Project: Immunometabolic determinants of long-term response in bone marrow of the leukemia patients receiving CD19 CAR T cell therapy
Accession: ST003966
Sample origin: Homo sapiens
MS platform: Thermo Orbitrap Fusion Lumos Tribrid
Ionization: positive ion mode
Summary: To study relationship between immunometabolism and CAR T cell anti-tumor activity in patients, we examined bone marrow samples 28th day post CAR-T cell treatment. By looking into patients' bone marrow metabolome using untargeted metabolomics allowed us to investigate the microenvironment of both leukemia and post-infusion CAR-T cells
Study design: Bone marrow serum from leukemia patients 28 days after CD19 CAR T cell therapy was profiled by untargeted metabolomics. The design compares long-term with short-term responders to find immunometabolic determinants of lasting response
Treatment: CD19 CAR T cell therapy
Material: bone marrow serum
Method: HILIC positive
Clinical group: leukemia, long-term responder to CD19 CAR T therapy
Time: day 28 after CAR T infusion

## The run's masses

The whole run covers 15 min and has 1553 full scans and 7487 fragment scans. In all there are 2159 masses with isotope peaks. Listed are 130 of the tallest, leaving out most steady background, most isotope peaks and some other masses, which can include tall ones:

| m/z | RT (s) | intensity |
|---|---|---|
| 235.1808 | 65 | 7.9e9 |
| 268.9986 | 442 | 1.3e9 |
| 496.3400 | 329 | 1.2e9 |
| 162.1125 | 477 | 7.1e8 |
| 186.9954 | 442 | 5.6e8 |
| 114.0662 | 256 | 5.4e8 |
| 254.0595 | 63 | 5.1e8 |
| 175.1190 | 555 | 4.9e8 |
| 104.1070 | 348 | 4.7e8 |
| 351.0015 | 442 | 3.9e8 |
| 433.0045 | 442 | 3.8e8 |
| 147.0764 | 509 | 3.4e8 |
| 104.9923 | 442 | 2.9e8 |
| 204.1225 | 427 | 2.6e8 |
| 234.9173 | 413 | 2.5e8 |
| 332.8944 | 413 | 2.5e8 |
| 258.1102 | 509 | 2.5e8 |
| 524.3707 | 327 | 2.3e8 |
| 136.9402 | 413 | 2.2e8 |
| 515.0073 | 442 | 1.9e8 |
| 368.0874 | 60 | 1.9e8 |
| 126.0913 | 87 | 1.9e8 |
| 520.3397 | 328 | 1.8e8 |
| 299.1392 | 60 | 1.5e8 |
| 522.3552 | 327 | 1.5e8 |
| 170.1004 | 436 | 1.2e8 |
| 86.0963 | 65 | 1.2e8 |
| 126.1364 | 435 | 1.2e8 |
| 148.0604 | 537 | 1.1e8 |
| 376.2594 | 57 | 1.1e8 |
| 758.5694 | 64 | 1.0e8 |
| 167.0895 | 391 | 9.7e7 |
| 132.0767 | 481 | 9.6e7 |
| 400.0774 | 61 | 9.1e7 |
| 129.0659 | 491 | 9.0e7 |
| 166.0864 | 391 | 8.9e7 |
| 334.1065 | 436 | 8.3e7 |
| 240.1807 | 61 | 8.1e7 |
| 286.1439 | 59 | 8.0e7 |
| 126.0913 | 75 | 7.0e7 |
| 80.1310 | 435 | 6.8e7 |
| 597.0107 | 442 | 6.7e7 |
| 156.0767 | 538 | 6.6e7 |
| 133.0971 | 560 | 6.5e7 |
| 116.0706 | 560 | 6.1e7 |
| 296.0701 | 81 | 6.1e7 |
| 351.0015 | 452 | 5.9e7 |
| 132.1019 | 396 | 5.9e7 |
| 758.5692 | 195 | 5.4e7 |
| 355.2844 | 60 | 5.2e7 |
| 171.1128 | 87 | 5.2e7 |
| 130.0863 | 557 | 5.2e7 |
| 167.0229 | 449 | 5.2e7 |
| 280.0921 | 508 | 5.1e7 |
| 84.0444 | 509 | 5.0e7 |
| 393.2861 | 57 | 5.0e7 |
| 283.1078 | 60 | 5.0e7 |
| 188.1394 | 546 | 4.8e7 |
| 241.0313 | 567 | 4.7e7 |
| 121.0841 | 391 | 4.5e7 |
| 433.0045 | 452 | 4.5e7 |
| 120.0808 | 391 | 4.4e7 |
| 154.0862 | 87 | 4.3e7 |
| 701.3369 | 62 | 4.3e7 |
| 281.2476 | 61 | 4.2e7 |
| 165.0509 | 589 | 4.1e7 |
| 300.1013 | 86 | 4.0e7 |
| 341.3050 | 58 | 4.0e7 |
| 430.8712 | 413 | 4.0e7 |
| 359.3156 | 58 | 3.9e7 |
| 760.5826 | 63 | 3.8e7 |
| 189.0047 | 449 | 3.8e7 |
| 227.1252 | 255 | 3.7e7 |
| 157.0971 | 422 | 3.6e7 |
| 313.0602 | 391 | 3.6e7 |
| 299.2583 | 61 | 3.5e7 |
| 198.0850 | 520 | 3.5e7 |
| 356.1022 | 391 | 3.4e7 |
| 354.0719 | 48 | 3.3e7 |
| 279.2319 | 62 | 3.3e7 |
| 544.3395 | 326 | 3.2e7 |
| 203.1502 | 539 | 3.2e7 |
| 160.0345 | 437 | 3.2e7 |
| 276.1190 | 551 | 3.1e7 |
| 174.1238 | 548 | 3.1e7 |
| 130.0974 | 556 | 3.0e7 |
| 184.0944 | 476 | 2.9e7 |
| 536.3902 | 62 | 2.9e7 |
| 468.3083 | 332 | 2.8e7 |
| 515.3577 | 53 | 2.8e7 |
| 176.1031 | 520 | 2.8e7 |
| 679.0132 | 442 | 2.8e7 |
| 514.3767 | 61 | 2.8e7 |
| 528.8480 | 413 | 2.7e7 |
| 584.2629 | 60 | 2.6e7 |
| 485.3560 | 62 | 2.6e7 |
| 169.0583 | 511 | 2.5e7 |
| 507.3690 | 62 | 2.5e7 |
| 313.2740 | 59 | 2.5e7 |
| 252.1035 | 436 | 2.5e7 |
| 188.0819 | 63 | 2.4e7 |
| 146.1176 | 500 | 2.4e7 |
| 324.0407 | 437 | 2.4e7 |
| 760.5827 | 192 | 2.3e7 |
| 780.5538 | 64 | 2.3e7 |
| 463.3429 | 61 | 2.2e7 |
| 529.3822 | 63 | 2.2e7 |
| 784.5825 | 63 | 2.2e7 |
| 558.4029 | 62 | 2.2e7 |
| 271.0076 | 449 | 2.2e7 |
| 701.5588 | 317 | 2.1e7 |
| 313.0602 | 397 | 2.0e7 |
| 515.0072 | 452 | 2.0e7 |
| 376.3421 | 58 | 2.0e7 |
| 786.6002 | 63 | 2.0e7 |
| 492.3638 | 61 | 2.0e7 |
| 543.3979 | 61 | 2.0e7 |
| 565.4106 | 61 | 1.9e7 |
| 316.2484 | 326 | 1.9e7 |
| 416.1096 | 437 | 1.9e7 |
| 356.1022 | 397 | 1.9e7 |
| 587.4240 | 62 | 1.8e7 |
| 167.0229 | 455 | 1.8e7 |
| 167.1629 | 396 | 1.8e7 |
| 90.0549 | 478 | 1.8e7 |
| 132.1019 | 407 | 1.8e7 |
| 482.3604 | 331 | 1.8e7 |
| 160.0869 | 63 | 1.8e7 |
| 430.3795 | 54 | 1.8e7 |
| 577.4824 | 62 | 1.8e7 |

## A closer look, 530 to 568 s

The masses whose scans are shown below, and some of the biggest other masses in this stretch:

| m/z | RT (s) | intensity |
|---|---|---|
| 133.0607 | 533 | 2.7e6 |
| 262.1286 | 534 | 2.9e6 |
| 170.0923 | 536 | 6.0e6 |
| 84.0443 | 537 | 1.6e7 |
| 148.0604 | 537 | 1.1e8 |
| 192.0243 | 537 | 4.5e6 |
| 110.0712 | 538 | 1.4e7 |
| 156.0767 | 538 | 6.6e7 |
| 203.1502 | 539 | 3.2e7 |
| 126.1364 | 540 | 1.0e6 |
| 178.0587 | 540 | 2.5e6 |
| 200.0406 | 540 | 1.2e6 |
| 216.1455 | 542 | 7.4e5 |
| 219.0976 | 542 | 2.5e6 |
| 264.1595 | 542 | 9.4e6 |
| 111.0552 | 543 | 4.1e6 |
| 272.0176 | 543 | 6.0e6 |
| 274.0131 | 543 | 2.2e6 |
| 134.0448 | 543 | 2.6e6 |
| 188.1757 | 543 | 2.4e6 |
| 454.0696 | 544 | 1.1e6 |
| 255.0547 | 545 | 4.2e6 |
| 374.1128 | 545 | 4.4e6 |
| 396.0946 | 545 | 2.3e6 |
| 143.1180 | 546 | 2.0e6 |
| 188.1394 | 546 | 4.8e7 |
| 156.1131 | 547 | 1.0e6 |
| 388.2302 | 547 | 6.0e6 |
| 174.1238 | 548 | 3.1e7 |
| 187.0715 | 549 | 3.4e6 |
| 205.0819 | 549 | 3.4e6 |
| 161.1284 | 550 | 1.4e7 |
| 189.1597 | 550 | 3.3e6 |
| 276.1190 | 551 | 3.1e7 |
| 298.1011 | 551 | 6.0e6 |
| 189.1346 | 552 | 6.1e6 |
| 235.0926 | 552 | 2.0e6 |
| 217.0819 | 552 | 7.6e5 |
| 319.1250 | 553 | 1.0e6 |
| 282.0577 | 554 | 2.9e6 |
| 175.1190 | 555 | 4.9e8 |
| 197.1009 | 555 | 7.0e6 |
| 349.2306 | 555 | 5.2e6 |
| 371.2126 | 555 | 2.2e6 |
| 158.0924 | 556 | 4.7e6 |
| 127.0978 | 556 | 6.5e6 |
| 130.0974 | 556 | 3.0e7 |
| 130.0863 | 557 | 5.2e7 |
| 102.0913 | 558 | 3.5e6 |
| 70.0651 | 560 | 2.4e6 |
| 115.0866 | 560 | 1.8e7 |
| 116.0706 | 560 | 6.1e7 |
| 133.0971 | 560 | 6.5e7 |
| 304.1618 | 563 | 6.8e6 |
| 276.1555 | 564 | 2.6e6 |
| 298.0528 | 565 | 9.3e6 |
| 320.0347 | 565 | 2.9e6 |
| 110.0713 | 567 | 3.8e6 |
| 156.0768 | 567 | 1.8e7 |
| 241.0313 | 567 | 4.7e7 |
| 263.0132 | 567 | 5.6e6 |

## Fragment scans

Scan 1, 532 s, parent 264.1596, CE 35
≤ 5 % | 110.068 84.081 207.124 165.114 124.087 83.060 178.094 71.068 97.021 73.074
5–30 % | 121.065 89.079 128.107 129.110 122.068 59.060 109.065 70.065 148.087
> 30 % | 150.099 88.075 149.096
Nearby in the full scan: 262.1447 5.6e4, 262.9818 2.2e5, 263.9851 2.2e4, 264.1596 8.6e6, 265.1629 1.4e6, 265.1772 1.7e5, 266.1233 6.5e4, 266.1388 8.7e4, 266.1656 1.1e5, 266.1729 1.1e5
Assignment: Likely formula C15H21NO3 ([M+H]+, ion C15H22NO3+). Some main peaks are unassigned, so the spectrum may be mixed.

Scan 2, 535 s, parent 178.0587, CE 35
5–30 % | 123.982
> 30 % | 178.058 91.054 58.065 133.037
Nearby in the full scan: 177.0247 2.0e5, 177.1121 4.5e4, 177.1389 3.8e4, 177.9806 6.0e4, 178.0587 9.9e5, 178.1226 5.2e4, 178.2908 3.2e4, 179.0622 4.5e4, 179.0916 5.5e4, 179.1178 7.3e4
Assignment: Composition C6H9N3NaO2+; not identified further. This scan alone may not settle the call.

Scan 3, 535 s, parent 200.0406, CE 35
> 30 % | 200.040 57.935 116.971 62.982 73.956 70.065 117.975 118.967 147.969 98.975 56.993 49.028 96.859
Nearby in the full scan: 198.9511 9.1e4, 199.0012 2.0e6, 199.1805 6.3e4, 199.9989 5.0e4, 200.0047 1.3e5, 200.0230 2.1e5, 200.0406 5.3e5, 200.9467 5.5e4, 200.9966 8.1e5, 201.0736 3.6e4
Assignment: Reads as inorganic or metal-containing ion. (p = 0.65)

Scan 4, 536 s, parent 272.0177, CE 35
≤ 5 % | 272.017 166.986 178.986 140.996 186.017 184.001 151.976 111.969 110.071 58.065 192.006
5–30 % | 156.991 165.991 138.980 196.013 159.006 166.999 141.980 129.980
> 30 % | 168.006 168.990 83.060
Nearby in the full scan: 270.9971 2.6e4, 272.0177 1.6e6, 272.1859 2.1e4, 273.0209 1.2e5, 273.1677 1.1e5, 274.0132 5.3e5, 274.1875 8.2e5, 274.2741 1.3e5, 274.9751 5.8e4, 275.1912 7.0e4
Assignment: Formula: undetermined. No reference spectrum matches.

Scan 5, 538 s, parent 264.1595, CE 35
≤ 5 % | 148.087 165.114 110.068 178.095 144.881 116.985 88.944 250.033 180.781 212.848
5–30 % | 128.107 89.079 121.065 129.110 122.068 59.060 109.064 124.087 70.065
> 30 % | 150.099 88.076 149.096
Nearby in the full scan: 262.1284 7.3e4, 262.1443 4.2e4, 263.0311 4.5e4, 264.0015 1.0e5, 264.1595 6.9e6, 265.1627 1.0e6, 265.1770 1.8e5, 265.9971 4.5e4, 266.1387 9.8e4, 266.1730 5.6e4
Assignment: Likely formula C15H21NO3 ([M+H]+, ion C15H22NO3+). Some main peaks are unassigned, so the spectrum may be mixed.

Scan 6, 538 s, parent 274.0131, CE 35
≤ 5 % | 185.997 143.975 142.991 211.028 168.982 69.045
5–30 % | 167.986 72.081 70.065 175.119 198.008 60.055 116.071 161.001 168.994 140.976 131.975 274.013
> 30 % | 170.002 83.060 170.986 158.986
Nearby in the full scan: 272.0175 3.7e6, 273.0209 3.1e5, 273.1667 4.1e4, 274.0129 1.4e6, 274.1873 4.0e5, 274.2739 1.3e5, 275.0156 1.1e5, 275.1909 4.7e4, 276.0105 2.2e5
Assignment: Fragments with one fitting formula: 83.060 C4H7N2+, 72.081 C4H10N+, 70.065 C4H8N+. Formula: undetermined. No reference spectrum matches.

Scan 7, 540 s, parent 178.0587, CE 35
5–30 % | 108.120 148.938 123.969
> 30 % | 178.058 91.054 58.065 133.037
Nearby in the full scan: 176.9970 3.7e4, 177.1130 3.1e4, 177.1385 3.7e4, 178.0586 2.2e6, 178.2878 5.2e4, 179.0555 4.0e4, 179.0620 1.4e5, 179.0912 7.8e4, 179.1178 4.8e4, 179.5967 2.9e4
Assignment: Composition C6H9N3NaO2+; not identified further. This scan alone may not settle the call.

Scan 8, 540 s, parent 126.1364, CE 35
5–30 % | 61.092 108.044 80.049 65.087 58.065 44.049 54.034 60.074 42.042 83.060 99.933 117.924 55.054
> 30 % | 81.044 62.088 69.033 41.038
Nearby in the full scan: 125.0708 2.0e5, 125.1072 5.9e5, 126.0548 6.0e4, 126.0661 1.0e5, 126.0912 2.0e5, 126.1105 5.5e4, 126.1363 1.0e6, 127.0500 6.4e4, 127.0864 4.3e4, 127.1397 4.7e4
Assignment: Formula: undetermined. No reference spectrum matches.

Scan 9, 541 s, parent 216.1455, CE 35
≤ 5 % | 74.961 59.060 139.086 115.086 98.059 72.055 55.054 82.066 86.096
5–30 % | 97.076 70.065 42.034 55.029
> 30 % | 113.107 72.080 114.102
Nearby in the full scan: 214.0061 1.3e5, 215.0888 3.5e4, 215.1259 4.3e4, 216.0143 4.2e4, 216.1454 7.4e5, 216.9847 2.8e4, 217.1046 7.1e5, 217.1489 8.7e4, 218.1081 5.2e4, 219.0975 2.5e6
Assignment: Likely formula C8H17N5O2 ([M+H]+, ion C8H18N5O2+). (p = 0.89).
Peak formulas, by exact mass: 42.034 = C2H4N+; 55.029 = C2H3N2+; 59.060 = C2H7N2+; 70.065 = C4H8N+; 72.080 = C4H10N+; 97.076 = C5H9N2+; 113.107 = C6H13N2+; 114.102 = C5H12N3+; 139.086 = C7H11N2O+ (loss of CH7N3O)

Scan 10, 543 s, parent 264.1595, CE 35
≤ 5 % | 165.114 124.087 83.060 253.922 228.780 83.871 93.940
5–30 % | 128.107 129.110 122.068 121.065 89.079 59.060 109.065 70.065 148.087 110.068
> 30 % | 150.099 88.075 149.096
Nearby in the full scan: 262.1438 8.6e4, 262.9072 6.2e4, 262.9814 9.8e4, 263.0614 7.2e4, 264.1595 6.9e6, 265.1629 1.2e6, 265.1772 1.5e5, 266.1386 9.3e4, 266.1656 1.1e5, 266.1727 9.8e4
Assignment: Likely formula C15H21NO3 ([M+H]+, ion C15H22NO3+). (p = 0.96).
Peak formulas, by exact mass: 70.065 = C4H8N+; 88.075 = C4H10NO+; 109.065 = C7H9O+; 121.065 = C8H9O+; 128.107 = C7H14NO+; 149.096 = C10H13O+
Possible structures for C15H21NO3 [M+H]+ (probability): 1-(4-methoxyphenyl)-2-methyl-2-morpholin-4-ylpropan-1-one, COc1ccc(C(=O)C(C)(C)N2CCOCC2)cc1: 0.27; 1-(3-methoxyphenyl)-2-methyl-2-morpholin-4-ylpropan-1-one, COc1cccc(C(=O)C(C)(C)N2CCOCC2)c1: 0.05; 2-(4-methoxyphenyl)-2-methyl-1-morpholin-4-ylpropan-1-one, COc1ccc(C(C)(C)C(=O)N2CCOCC2)cc1: 0.04; none of these: 0.64

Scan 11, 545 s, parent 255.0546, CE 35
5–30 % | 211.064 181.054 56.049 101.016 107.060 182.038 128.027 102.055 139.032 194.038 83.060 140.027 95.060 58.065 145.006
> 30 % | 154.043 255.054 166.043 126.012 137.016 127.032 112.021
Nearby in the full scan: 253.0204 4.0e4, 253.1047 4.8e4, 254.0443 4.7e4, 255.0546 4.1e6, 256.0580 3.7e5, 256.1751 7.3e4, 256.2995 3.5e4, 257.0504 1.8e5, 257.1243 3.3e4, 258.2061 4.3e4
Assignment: Likely formula C9H10N4O3S ([M+H]+, ion C9H11N4O3S+). (p = 0.97).
Peak formulas, by exact mass: 56.049 = C3H6N+; 58.065 = C3H8N+; 83.060 = C4H7N2+; 95.060 = C5H7N2+; 101.016 = C3H5N2S+; 102.055 = C4H8NO2+; 107.060 = C6H7N2+; 112.021 = C5H6NS+; 126.012 = C4H4N3S+; 127.032 = C5H7N2S+; 128.027 = C4H6N3S+; 137.016 = C6H5N2S+; 139.032 = C6H7N2S+; 140.027 = C5H6N3S+; 145.006 = C4H5N2O2S+; 154.043 = C6H8N3S+; 166.043 = C7H8N3S+ (loss of C2H3NO3); 181.054 = C7H9N4S+ (loss of C2H2O3); 182.038 = C7H8N3OS+ (loss of C2H3NO2); 194.038 = C8H8N3OS+ (loss of CH3NO2); 211.064 = C8H11N4OS+ (loss of CO2); 255.054 = C9H11N4O3S+ precursor

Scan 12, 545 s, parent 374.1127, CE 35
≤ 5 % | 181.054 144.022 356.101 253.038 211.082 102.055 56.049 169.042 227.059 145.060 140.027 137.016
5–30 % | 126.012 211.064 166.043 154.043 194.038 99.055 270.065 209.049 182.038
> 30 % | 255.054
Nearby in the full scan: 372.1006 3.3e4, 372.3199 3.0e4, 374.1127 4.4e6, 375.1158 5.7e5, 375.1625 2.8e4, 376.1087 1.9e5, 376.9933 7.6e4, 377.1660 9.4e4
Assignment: Tentatively CC(N)C(NC(=O)C(=NOC(C)(C)C(=O)O)c1csc(N)n1)C(=O)O or a related isomer (C13H19N5O6S, [M+H]+). (p = 0.52). Likely class: Carboxylic acids and derivatives.
Peak formulas, by exact mass: 99.055 = C4H7N2O+; 126.012 = C4H4N3S+; 154.043 = C6H8N3S+; 166.043 = C7H8N3S+; 181.054 = C7H9N4S+; 182.038 = C7H8N3OS+; 194.038 = C8H8N3OS+; 209.049 = C8H9N4OS+; 211.064 = C8H11N4OS+; 255.054 = C9H11N4O3S+; 270.065 = C9H12N5O3S+
Possible structures for C13H19N5O6S [M+H]+ (probability): CC(N)C(NC(=O)C(=NOC(C)(C)C(=O)O)c1csc(N)n1)C(=O)O: 0.39; none of these: 0.61

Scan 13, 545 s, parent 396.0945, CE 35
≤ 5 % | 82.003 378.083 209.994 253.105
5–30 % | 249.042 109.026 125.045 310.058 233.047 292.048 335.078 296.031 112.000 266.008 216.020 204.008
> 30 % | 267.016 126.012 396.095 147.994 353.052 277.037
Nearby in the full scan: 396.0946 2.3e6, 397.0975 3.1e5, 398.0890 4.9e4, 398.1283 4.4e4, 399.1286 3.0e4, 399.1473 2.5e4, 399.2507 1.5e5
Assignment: Appears at about the same time as scan 12, and together they fit one molecule, C13H19N5O6S, as [M+H]+ there and [M+Na]+ here. Tentatively CC(N)C(NC(=O)C(=NOC(C)(C)C(=O)O)c1csc(N)n1)C(=O)O or a related isomer (C13H19N5O6S, [M+Na]+). (p = 0.52). Likely class: Carboxylic acids and derivatives.
Peak formulas, by exact mass: 109.026 = C4H6NaO2+; 112.000 = C2H3NNaO3+; 126.012 = C4H4N3S+; 147.994 = C4H3N3NaS+; 266.008 = C9H9NNaO5S+; 267.016 = C7H8N4NaO4S+; 277.037 = C9H10N4NaO3S+; 292.048 = C11H13N2NaO4S+•; 310.058 = C11H15N2NaO5S+•; 353.052 = C11H14N4NaO6S+ (loss of C2H5N); 378.083 = C13H17N5NaO5S+ (loss of H2O); 396.095 = C13H19N5NaO6S+ precursor
Possible structures for C13H19N5O6S [M+Na]+ (probability): CC(N)C(NC(=O)C(=NOC(C)(C)C(=O)O)c1csc(N)n1)C(=O)O: 0.43; none of these: 0.57

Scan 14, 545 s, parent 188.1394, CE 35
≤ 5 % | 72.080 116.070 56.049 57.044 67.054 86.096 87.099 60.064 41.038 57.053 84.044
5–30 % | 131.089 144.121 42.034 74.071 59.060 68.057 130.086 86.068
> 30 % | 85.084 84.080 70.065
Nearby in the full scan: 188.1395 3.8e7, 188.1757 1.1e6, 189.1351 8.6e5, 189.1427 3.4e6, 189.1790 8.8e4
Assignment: Composition C8H18N3O2+; not identified further. (p = 1.00). Likely class: Carboxylic acids and derivatives.
Peak formulas, by exact mass: 42.034 = C2H4N+; 56.049 = C3H6N+; 57.044 = C2H5N2+; 59.060 = C2H7N2+; 70.065 = C4H8N+; 72.080 = C4H10N+; 84.080 = C5H10N+; 116.070 = C5H10NO2+ (loss of C3H8N2); 130.086 = C6H12NO2+ (loss of C2H6N2)

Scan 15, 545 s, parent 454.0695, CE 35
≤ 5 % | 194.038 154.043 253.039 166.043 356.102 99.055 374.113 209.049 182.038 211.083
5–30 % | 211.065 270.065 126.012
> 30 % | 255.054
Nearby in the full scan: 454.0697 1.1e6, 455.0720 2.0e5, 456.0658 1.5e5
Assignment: Best ion formula, uncertain: C13H20N5O9S2+. (p = 0.61).
Peak formulas, by exact mass: 126.012 = C4H4N3S+; 211.065 = C8H11N4OS+; 255.054 = C9H11N4O3S+; 270.065 = C9H12N5O3S+
Possible structures for C13H19N5O9S2 [M+H]+ (probability): SQ 26, CC(NS(=O)(=O)O)C(NC(=O)C(=NOC(C)(C)C(=O)O)c1csc(N)n1)C(=O)O: 0.30; none of these: 0.70

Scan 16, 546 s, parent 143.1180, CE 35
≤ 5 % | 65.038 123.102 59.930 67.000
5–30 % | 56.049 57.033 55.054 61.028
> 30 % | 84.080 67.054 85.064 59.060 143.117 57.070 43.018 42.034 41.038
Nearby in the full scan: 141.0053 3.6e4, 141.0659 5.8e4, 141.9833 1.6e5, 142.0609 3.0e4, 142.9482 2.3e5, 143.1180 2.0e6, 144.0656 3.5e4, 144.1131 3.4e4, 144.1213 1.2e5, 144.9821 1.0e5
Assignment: Composition C7H15N2O+; not identified further. Possibly formed in the source. (p = 0.99).
Peak formulas, by exact mass: 41.038 = C3H5+; 42.034 = C2H4N+; 43.018 = C2H3O+; 55.054 = C4H7+ (loss of C3H8N2O); 56.049 = C3H6N+ (loss of C4H9NO); 57.033 = C3H5O+ (loss of C4H10N2); 57.070 = C4H9+ (loss of C3H6N2O); 59.060 = C2H7N2+ (loss of C5H8O); 67.054 = C5H7+ (loss of C2H8N2O); 84.080 = C5H10N+ (loss of C2H5NO); 85.064 = C5H9O+ (loss of C2H6N2); 143.117 = C7H15N2O+ precursor

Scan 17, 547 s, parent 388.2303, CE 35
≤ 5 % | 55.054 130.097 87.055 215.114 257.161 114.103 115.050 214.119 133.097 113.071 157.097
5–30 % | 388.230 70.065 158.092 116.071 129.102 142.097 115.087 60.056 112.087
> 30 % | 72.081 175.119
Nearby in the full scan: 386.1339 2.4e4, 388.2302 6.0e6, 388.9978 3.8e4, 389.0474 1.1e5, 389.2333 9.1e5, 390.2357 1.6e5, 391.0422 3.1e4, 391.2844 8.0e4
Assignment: Likely formula C15H29N7O5 ([M+H]+, ion C15H30N7O5+). (p = 0.99). Likely class: Polypeptides.
Peak formulas, by exact mass: 55.054 = C4H7+; 70.065 = C4H8N+; 72.081 = C4H10N+; 112.087 = C5H10N3+; 115.087 = C5H11N2O+; 116.071 = C5H10NO2+; 129.102 = C6H13N2O+; 130.097 = C5H12N3O+; 142.097 = C6H12N3O+; 158.092 = C6H12N3O2+; 175.119 = C6H15N4O2+; 388.230 = C15H30N7O5+ precursor

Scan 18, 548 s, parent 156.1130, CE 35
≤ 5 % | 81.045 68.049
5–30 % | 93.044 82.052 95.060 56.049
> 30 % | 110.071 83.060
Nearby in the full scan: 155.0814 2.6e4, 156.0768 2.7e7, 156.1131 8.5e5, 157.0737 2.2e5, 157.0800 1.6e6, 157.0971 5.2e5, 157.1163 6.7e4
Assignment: Likely formula C7H13N3O ([M+H]+, ion C7H14N3O+). (p = 0.87) The spectrum may be mixed.
Peak formulas, by exact mass: 56.049 = C3H6N+; 81.045 = C4H5N2+ (loss of C3H9NO); 83.060 = C4H7N2+ (loss of C3H7NO); 93.044 = C5H5N2+; 95.060 = C5H7N2+ (loss of C2H7NO); 110.071 = C5H8N3+ (loss of C2H6O)

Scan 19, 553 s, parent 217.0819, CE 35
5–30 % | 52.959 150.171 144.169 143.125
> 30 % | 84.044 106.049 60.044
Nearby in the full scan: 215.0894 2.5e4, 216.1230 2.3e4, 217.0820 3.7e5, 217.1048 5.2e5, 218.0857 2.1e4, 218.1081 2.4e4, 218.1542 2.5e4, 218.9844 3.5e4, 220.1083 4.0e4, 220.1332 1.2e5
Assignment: Tentatively O=C1CCC(C(=O)NC(CO)C(=O)O)N1 or a related isomer (C8H12N2O5, [M+H]+). (p = 0.55) Likely class: Carboxylic acids and derivatives. The spectrum may be mixed.
Peak formulas, by exact mass: 60.044 = C2H6NO+; 84.044 = C4H6NO+; 106.049 = C3H8NO3+

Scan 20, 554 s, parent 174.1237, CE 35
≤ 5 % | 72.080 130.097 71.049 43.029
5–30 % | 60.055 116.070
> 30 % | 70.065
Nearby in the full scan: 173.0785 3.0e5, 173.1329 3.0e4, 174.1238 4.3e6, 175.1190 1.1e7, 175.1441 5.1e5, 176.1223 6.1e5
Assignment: Likely formula C7H15N3O2 ([M+H]+, ion C7H16N3O2+). (p = 0.94). Likely class: Carboxylic acids and derivatives.
Peak formulas, by exact mass: 70.065 = C4H8N+; 116.070 = C5H10NO2+ (loss of C2H6N2)
Possible structures for C7H15N3O2 [M+H]+ (probability): NIO, CC(=N)NCCCC(N)C(=O)O: 0.26; none of these: 0.74

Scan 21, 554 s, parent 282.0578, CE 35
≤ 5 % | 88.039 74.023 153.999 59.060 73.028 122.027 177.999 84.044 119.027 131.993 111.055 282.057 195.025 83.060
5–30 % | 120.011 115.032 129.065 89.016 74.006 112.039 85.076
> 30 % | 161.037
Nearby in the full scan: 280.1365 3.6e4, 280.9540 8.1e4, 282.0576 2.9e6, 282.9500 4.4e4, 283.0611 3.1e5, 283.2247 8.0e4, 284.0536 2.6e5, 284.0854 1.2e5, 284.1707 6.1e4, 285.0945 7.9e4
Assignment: Likely formula C8H15N3O4S2 ([M+H]+, ion C8H16N3O4S2+). (p = 0.99). Likely class: Carboxylic acids and derivatives.
Peak formulas, by exact mass: 74.006 = C2H4NS+; 85.076 = C4H9N2+; 89.016 = C2H5N2S+; 112.039 = C5H6NO2+; 115.032 = C4H7N2S+; 120.011 = C3H6NO2S+; 129.065 = C5H9N2O2+; 161.037 = C5H9N2O2S+; 282.057 = C8H16N3O4S2+ precursor
Possible structures for C8H15N3O4S2 [M+H]+ (probability): CC(N)=NC(CSSCC(N)C(=O)O)C(=O)O (in silico): 0.18; NC=CC(N)(CSSCC(N)C(=O)O)C(=O)O: 0.06; none of these: 0.76

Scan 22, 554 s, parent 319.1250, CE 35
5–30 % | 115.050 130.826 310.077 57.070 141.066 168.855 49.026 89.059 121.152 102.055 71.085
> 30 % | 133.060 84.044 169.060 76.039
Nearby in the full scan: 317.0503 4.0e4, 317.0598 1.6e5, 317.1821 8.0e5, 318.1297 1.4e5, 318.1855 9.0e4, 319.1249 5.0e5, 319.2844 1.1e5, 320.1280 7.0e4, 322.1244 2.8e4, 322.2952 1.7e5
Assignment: Likely formula C11H18N4O7 ([M+H]+, ion C11H19N4O7+). (p = 0.97). Likely class: Polypeptides.
Peak formulas, by exact mass: 57.070 = C4H9+; 71.085 = C5H11+; 76.039 = C2H6NO2+; 84.044 = C4H6NO+; 89.059 = C4H9O2+; 102.055 = C4H8NO2+; 115.050 = C4H7N2O2+; 133.060 = C4H9N2O3+; 141.066 = C6H9N2O2+; 169.060 = C7H9N2O3+
Possible structures for C11H18N4O7 [M+H]+ (probability): NC(CCC(=O)O)C(=O)NCC(=O)NCC(=O)NCC(=O)O (in silico): 0.21; none of these: 0.79

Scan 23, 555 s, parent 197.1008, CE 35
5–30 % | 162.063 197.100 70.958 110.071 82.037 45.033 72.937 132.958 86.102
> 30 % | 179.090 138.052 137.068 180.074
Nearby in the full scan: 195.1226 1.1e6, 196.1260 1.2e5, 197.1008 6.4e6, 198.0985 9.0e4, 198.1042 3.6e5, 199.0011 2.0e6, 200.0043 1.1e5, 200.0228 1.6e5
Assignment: Arginine, C6H14N4O2, [M+Na]+, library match (level 2). SMILES C(CNC(=N)N)CC(N)C(=O)O. Belongs to Carboxylic acids and derivatives.
Peak formulas, by exact mass: 110.071 = C5H8N3+; 137.068 = C5H10N2NaO+ (loss of CH4N2O); 138.052 = C5H9NNaO2+ (loss of CH5N3); 179.090 = C6H12N4NaO+ (loss of H2O); 180.074 = C6H11N3NaO2+ (loss of NH3); 197.100 = C6H14N4NaO2+ precursor

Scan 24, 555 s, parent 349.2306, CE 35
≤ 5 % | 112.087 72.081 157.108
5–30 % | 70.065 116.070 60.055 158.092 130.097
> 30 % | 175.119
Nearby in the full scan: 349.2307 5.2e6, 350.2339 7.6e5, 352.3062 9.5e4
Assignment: Comes out with scan 23, and the two masses fit one molecule, C6H14N4O2, as [M+Na]+ there and [2M+H]+ here. So this ion is probably C12H29N8O4+.
Peak formulas, by exact mass: 70.065 = C4H8N+; 116.070 = C5H10NO2+; 130.097 = C5H12N3O+; 158.092 = C6H12N3O2+; 175.119 = C6H15N4O2+

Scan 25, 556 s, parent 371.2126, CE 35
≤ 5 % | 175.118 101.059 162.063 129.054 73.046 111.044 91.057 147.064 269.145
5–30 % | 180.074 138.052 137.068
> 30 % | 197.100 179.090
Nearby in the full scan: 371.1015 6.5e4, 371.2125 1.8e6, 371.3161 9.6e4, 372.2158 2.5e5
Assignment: Comes out with scan 23, and together they fit one molecule, C6H14N4O2, as [M+Na]+ there and [2M+Na]+ here. So this ion is probably C12H28N8NaO4+.
Peak formulas, by exact mass: 137.068 = C5H10N2NaO+; 175.118 = C6H15N4O2+; 179.090 = C6H12N4NaO+; 180.074 = C6H11N3NaO2+; 197.100 = C6H14N4NaO2+

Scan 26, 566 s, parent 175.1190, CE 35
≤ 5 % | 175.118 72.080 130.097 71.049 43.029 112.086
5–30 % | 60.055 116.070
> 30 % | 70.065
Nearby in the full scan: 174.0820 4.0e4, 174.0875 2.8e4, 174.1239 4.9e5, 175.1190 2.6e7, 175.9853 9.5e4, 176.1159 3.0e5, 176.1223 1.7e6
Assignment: Elutes with scan 23, and together they fit one molecule, C6H14N4O2, as [M+Na]+ there and [M+H]+ here. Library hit: Arginine; C6H14N4O2; [M+H]+; N=C(N)NCCCC(N)C(=O)O. Class: Organic acids and derivatives / Carboxylic acids and derivatives.
Peak formulas, by exact mass: 70.065 = C4H8N+; 71.049 = C4H7O+; 72.080 = C4H10N+; 112.086 = C5H10N3+ (loss of CH5NO2); 116.070 = C5H10NO2+ (*CCCC(N)C(=O)O); 130.097 = C5H12N3O+ (loss of CH3NO); 175.118 = C6H15N4O2+ precursor

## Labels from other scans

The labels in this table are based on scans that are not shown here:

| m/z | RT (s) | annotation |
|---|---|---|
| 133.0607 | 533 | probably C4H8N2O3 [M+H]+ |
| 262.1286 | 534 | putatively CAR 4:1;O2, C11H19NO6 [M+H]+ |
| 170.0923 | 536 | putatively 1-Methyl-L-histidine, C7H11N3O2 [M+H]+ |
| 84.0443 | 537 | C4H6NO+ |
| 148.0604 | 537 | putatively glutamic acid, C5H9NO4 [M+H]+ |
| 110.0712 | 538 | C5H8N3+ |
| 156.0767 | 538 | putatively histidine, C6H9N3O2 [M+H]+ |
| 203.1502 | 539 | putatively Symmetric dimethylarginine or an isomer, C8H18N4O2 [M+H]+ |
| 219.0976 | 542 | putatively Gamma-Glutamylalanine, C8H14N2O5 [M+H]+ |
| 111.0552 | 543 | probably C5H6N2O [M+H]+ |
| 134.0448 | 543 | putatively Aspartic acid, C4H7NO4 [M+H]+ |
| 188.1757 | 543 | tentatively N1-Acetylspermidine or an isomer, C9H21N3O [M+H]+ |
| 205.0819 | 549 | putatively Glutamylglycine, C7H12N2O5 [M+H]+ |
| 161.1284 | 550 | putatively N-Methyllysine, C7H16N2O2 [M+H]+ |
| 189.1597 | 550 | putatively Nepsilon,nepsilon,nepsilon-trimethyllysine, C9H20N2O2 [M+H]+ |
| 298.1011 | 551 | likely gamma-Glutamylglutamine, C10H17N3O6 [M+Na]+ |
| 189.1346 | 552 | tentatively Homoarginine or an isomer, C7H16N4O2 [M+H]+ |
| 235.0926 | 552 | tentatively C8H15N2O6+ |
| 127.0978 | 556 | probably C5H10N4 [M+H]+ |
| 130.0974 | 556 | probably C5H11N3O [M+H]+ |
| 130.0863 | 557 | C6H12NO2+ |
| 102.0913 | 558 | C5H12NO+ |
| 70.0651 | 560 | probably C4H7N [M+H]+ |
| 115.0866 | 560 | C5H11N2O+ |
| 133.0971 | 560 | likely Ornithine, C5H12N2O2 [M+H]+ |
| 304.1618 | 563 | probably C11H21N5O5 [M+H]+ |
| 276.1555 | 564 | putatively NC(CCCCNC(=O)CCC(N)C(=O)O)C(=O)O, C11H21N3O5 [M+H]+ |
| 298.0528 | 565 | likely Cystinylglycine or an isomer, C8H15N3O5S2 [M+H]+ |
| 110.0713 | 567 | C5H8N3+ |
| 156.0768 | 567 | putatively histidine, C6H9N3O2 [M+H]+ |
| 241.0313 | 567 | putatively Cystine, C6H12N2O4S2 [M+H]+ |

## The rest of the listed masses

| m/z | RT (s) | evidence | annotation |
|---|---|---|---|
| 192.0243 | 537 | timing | probably [M+2Na-H]+ of the molecule that gives 148.0604 (putatively glutamic acid) |
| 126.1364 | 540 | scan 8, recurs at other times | unlabelled (perhaps background, or a peak's tail) |
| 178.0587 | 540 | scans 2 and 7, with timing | probably [M+Na]+ of the molecule that gives 156.0767 (putatively histidine) |
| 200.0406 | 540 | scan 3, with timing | probably [M+2Na-H]+ of the molecule that gives 156.0767 (putatively histidine) |
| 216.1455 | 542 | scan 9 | probably C8H17N5O2 [M+H]+ |
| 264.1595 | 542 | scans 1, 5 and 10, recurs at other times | probably C15H21NO3 [M+H]+ (the spectrum may be mixed) (perhaps background, or a peak's tail) |
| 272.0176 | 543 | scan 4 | unlabelled |
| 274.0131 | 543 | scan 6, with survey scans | probably an isotope peak of 272.0176 |
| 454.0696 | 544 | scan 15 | tentatively C13H20N5O9S2+ |
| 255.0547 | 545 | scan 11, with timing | C9H11N4O3S+, probably an in-source fragment of the molecule that gives 374.1128 (C13H19N5O6S) |
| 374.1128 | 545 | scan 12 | tentatively CC(N)C(NC(=O)C(=NOC(C)(C)C(=O)O)c1csc(N)n1)C(=O)O or an isomer, C13H19N5O6S [M+H]+ |
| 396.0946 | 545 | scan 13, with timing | probably [M+Na]+ of the molecule that gives 374.1128 (C13H19N5O6S) |
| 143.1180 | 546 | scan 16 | C7H15N2O+ |
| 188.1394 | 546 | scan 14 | C8H18N3O2+ |
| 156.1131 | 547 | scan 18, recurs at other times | probably C7H13N3O [M+H]+ (the spectrum may be mixed) (perhaps background, or a peak's tail) |
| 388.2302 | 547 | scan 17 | probably C15H29N7O5 [M+H]+ |
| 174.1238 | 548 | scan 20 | probably C7H15N3O2 [M+H]+ |
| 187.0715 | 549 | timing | probably [M+H-H2O]+ of the molecule that gives 205.0819 (putatively Glutamylglycine) |
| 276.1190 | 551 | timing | probably [M+H]+ of the molecule that gives 298.1011 (likely gamma-Glutamylglutamine) |
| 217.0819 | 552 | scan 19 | tentatively O=C1CCC(C(=O)NC(CO)C(=O)O)N1 or an isomer, C8H12N2O5 [M+H]+ (the spectrum may be mixed) |
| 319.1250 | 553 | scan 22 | probably C11H18N4O7 [M+H]+ |
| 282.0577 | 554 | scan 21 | probably C8H15N3O4S2 [M+H]+ |
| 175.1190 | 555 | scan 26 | putatively Arginine, C6H14N4O2 [M+H]+ |
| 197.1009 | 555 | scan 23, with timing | probably [M+Na]+ of the molecule that gives 175.1190 (putatively Arginine) |
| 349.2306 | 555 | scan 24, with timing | probably [2M+H]+ of the molecule that gives 175.1190 (putatively Arginine) |
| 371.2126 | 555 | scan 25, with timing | probably [2M+Na]+ of the molecule that gives 175.1190 (putatively Arginine) |
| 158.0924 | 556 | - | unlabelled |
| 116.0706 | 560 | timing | probably [M+H-NH3]+ of the molecule that gives 133.0971 (likely Ornithine) |
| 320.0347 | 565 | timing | probably [M+Na]+ of the molecule that gives 298.0528 (likely Cystinylglycine or an isomer) |
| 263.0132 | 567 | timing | probably [M+Na]+ of the molecule that gives 241.0313 (putatively Cystine) |

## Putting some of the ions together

- At 537 s, 2 masses probably come from one molecule, putatively glutamic acid (C5H9NO4): 148.0604 [M+H]+ and 192.0243 [M+2Na-H]+.
- At 538 s, 3 masses probably come from one molecule, putatively histidine (C6H9N3O2): 156.0767 [M+H]+, 178.0587 [M+Na]+ and 200.0406 [M+2Na-H]+.
- At 545 s, 3 masses probably come from one molecule, tentatively CC(N)C(NC(=O)C(=NOC(C)(C)C(=O)O)c1csc(N)n1)C(=O)O or an isomer (C13H19N5O6S): 374.1128 [M+H]+, 396.0946 [M+Na]+ and 255.0547 fragment.
- At 549 s, 2 masses probably come from one molecule, putatively Glutamylglycine (C7H12N2O5): 205.0819 [M+H]+ and 187.0715 [M+H-H2O]+.
- At 551 s, 2 masses probably come from one molecule, likely gamma-Glutamylglutamine (C10H17N3O6): 298.1011 [M+Na]+ and 276.1190 [M+H]+.
- At 555 s, 4 masses probably come from one molecule, putatively Arginine (C6H14N4O2): 175.1190 [M+H]+, 197.1009 [M+Na]+, 349.2306 [2M+H]+ and 371.2126 [2M+Na]+.
- At 560 s, 2 masses probably come from one molecule, likely Ornithine (C5H12N2O2): 133.0971 [M+H]+ and 116.0706 [M+H-NH3]+.
- At 565 s, 2 masses probably come from one molecule, likely Cystinylglycine or an isomer (C8H15N3O5S2): 298.0528 [M+H]+ and 320.0347 [M+Na]+.
- At 567 s, 2 masses probably come from one molecule, putatively Cystine (C6H12N2O4S2): 241.0313 [M+H]+ and 263.0132 [M+Na]+.